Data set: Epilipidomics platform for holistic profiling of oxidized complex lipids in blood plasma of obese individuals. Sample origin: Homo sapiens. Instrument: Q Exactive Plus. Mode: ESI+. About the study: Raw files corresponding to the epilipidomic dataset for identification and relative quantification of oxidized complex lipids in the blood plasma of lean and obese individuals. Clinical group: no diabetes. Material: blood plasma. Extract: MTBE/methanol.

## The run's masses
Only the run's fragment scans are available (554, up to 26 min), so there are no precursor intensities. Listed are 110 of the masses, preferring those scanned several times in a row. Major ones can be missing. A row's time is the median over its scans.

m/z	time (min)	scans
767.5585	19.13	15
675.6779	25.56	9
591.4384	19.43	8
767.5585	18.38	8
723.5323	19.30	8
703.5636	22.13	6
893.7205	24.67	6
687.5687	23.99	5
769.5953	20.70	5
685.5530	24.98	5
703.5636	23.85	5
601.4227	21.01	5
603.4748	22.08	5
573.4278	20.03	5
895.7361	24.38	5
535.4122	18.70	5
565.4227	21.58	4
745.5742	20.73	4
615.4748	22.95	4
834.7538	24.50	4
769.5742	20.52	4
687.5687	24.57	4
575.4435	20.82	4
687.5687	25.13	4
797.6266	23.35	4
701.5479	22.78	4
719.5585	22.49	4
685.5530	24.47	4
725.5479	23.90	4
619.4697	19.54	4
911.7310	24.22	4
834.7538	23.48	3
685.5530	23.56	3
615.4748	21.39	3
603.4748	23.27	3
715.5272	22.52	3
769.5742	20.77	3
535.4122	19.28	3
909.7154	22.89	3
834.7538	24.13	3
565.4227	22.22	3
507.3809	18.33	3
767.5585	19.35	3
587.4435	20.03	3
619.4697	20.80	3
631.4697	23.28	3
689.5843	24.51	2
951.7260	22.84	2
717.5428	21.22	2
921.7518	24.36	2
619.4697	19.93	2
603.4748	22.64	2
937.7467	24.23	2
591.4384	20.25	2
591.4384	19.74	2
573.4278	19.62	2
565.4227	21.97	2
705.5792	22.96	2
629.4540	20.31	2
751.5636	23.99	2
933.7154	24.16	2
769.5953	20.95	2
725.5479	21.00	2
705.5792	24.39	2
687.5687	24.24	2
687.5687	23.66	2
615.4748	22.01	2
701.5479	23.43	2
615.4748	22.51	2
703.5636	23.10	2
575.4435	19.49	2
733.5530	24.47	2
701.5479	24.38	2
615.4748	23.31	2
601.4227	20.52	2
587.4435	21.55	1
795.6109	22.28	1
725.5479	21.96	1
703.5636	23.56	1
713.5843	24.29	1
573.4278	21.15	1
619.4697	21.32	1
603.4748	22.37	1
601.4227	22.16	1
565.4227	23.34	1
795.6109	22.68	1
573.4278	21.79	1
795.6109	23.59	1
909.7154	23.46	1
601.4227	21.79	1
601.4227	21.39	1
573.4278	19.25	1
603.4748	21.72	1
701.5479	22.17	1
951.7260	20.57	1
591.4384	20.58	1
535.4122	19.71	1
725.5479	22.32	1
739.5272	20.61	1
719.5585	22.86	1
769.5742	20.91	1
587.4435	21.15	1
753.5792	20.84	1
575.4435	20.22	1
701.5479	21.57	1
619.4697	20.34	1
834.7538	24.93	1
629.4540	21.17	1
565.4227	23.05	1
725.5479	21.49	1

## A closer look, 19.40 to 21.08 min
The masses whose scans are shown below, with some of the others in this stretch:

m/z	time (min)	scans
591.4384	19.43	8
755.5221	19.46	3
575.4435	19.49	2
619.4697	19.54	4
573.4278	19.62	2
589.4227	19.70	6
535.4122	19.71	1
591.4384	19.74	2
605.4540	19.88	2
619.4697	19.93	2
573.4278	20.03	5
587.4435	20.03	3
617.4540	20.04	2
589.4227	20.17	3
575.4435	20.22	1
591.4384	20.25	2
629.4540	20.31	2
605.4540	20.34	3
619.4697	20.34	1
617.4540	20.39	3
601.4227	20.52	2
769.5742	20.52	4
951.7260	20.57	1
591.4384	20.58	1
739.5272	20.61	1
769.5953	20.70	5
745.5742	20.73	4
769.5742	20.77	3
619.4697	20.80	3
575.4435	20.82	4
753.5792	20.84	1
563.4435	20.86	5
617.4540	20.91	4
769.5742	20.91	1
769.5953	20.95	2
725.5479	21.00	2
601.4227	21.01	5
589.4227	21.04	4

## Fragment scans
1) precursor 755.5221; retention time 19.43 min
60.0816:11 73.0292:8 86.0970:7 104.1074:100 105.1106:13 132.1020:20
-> Low-mass fragments fit 132.1020 C6H14NO2+, 104.1074 C5H14NO+, 86.0970 C5H12N+, 73.0292 C3H5O2+. Possible markers: 104.1074 (choline). No formula scored well. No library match.

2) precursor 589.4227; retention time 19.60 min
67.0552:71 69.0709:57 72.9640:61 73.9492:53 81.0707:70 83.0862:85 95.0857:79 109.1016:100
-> C32H62O7P+; most likely C32H63O8P as [M+H-H2O]+. No structure assigned. A better scan would help confirm this.
Annotated peaks:
  109.1016 C8H13+
  95.0857 C7H11+
  83.0862 C6H11+
  81.0707 C6H9+
  69.0709 C5H9+
  67.0552 C5H7+

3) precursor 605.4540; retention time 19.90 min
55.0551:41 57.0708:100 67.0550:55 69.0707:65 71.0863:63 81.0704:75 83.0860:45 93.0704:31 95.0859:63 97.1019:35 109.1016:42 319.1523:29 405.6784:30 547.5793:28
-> Low-mass fragments fit 109.1016 C8H13+, 97.1019 C7H13+, 95.0859 C7H11+, 93.0704 C7H9+, 83.0860 C6H11+, 81.0704 C6H9+, 71.0863 C5H11+. No formula scored well. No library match.

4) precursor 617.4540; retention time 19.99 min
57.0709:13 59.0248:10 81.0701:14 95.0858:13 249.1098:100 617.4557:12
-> Ion formula probably C34H66O7P+. A better scan would help confirm this.

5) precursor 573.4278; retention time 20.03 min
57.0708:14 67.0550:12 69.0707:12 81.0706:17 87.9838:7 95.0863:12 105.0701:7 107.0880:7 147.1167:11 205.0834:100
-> Ion formula probably C37H58NaO3+. Class: Steroids and steroid derivatives.
Annotated peaks:
  205.0834 C10H14NaO3+
  147.1167 C11H15+
  105.0701 C8H9+
  95.0863 C7H11+
  81.0706 C6H9+
  69.0707 C5H9+
  67.0550 C5H7+
  57.0708 C4H9+

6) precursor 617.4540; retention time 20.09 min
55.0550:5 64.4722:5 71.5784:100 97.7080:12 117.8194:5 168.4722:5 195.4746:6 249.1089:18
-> Ion formula probably C34H66O7P+. A better scan would help confirm this. Much of the strong signal is not assigned to this ion.

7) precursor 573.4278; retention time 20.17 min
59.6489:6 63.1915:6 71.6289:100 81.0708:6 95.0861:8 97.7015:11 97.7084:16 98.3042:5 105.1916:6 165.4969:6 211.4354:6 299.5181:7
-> Ion formula probably C37H58NaO3+. A better scan would help confirm this. Much of the strong signal is not assigned to this ion.

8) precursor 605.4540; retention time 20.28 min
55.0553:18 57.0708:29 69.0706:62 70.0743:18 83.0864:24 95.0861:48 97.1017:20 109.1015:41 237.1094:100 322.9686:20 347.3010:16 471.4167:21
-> Low-mass fragments fit 109.1015 C8H13+, 97.1017 C7H13+, 95.0861 C7H11+, 69.0706 C5H9+. No formula scored well. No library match.

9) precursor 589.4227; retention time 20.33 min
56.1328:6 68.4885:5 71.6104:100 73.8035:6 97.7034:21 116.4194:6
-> Ion formula probably C32H62O7P+. A better scan would help confirm this. Much of the strong signal is not assigned to this ion.

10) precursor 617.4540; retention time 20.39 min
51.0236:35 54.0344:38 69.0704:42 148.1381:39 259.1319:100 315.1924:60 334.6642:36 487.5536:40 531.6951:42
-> Ion formula probably C34H66O7P+. A better scan would help confirm this.

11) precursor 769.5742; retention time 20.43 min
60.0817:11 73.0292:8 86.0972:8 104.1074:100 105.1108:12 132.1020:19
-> Low-mass fragments fit 132.1020 C6H14NO2+, 104.1074 C5H14NO+, 86.0972 C5H12N+. Possible markers: 104.1074 (choline). No formula scored well. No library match.

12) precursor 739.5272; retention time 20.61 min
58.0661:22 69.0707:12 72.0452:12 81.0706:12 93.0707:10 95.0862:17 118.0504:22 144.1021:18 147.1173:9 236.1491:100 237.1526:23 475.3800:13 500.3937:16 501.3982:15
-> Low-mass fragments fit 147.1173 C11H15+, 144.1021 C7H14NO2+, 118.0504 C4H8NO3+, 95.0862 C7H11+, 93.0707 C7H9+, 81.0706 C6H9+. No formula scored well. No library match.

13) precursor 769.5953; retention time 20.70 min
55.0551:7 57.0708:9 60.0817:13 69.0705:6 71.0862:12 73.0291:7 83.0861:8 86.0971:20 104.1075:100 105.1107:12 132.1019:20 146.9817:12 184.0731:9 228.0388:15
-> Low-mass fragments fit 104.1075 C5H14NO+, 86.0971 C5H12N+, 83.0861 C6H11+, 73.0291 C3H5O2+, 71.0862 C5H11+, 69.0705 C5H9+. Possible markers: 104.1075 (choline). No formula scored well. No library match.

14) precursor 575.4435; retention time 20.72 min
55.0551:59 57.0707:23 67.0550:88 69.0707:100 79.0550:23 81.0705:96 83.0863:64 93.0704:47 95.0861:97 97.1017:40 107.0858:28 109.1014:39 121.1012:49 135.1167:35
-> Low-mass fragments fit 109.1014 C8H13+, 107.0858 C8H11+, 97.1017 C7H13+, 95.0861 C7H11+, 93.0704 C7H9+, 83.0863 C6H11+, 81.0705 C6H9+, 79.0550 C6H7+. No formula scored well. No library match.

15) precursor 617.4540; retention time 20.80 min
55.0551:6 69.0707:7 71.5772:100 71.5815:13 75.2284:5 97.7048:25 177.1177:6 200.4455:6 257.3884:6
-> Ion formula probably C34H66O7P+. A better scan would help confirm this. Much of the strong signal is not assigned to this ion.

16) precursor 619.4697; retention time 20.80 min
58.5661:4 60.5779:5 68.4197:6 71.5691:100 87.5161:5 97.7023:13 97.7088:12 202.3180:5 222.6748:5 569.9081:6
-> Ion formula probably C34H68O7P+. A better scan would help confirm this. Much of the strong signal is not assigned to this ion.

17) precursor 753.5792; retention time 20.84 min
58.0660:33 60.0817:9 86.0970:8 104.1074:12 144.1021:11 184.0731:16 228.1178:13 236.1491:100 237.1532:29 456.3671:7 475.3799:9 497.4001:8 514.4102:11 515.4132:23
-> Low-mass fragments fit 144.1021 C7H14NO2+, 104.1074 C5H14NO+, 86.0970 C5H12N+. No formula scored well. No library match.

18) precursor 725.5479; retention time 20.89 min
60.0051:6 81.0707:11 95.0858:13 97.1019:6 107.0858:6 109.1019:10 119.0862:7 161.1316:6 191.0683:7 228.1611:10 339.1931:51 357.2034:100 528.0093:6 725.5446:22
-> Low-mass fragments fit 119.0862 C9H11+, 109.1019 C8H13+, 107.0858 C8H11+, 97.1019 C7H13+, 95.0858 C7H11+, 81.0707 C6H9+. No formula scored well. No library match.

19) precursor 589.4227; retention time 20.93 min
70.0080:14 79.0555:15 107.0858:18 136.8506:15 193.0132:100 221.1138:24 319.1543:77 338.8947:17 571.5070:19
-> Ion formula probably C32H62O7P+. A better scan would help confirm this.

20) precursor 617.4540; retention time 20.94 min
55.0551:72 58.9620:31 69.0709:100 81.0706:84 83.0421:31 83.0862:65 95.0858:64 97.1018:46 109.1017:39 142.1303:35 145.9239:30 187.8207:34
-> A weak lead: PA 31:0, C34H67O8P, [M+H-H2O]+. A better scan would help confirm this.
Annotated peaks:
  109.1017 C8H13+
  97.1018 C7H13+
  95.0858 C7H11+
  83.0862 C6H11+
  81.0706 C6H9+
  69.0709 C5H9+
  55.0551 C4H7+

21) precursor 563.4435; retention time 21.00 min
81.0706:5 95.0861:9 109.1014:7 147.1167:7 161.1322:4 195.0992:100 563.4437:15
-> Ion formula probably C36H60NaO3+. Class: Steroids and steroid derivatives.
Annotated peaks:
  563.4437 C36H60NaO3+ precursor
  195.0992 C9H16NaO3+
  161.1322 C12H17+
  147.1167 C11H15+
  109.1014 C8H13+
  95.0861 C7H11+
  81.0706 C6H9+
Structure candidates for C36H60O3 [M+Na]+, most likely first:
  CC(C)CCCC(C)C1CCC2C3CC=C4CC(OC(=O)CCCCCCCC=O)CCC4(C)C3CCC12C (34%)
  CC(=O)CCCCCCC(=O)OC1CCC2(C)C(=CCC3C2CCC2(C)C(C(C)CCCC(C)C)CCC32)C1 (7%)
  other (59%)

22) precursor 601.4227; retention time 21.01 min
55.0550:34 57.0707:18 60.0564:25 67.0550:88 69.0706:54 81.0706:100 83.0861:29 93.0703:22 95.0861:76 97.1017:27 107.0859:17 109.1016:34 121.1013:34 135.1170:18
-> Low-mass fragments fit 135.1170 C10H15+, 121.1013 C9H13+, 109.1016 C8H13+, 107.0859 C8H11+, 97.1017 C7H13+, 95.0861 C7H11+, 93.0703 C7H9+, 83.0861 C6H11+, 81.0706 C6H9+, 69.0706 C5H9+. No formula scored well. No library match.

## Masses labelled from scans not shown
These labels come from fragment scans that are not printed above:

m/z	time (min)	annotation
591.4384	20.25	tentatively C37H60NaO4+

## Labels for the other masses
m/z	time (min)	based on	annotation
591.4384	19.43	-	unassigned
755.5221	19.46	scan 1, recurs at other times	unassigned (perhaps background, or a peak's tail)
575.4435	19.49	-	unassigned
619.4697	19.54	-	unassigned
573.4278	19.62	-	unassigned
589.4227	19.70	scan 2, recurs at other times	probably C32H63O8P [M+H-H2O]+ (perhaps background, or a peak's tail)
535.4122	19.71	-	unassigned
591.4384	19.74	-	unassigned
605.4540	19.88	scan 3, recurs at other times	unassigned (perhaps background, or a peak's tail)
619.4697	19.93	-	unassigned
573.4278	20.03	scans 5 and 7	tentatively C37H58NaO3+
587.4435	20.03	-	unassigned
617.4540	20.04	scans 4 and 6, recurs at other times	tentatively C34H66O7P+ (perhaps background, or a peak's tail)
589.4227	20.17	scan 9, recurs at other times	tentatively C32H62O7P+ (the spectrum may be mixed) (perhaps background, or a peak's tail)
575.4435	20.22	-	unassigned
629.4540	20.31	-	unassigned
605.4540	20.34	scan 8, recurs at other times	unassigned (perhaps background, or a peak's tail)
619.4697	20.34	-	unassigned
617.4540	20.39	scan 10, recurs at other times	tentatively C34H66O7P+ (perhaps background, or a peak's tail)
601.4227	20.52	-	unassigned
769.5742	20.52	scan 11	unassigned
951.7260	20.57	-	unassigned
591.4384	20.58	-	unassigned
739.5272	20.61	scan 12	unassigned
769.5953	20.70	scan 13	unassigned
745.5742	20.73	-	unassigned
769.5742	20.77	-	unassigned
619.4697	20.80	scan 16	tentatively C34H68O7P+ (the spectrum may be mixed)
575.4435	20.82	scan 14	unassigned
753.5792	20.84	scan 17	unassigned
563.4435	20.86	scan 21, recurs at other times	tentatively C36H60NaO3+ (perhaps background, or a peak's tail)
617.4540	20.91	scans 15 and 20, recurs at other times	tentatively PA 31:0, C34H67O8P [M+H-H2O]+ (perhaps background, or a peak's tail)
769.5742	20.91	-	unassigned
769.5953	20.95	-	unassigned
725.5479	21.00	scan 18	unassigned
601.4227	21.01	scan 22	unassigned
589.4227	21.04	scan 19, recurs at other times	tentatively C32H62O7P+ (perhaps background, or a peak's tail)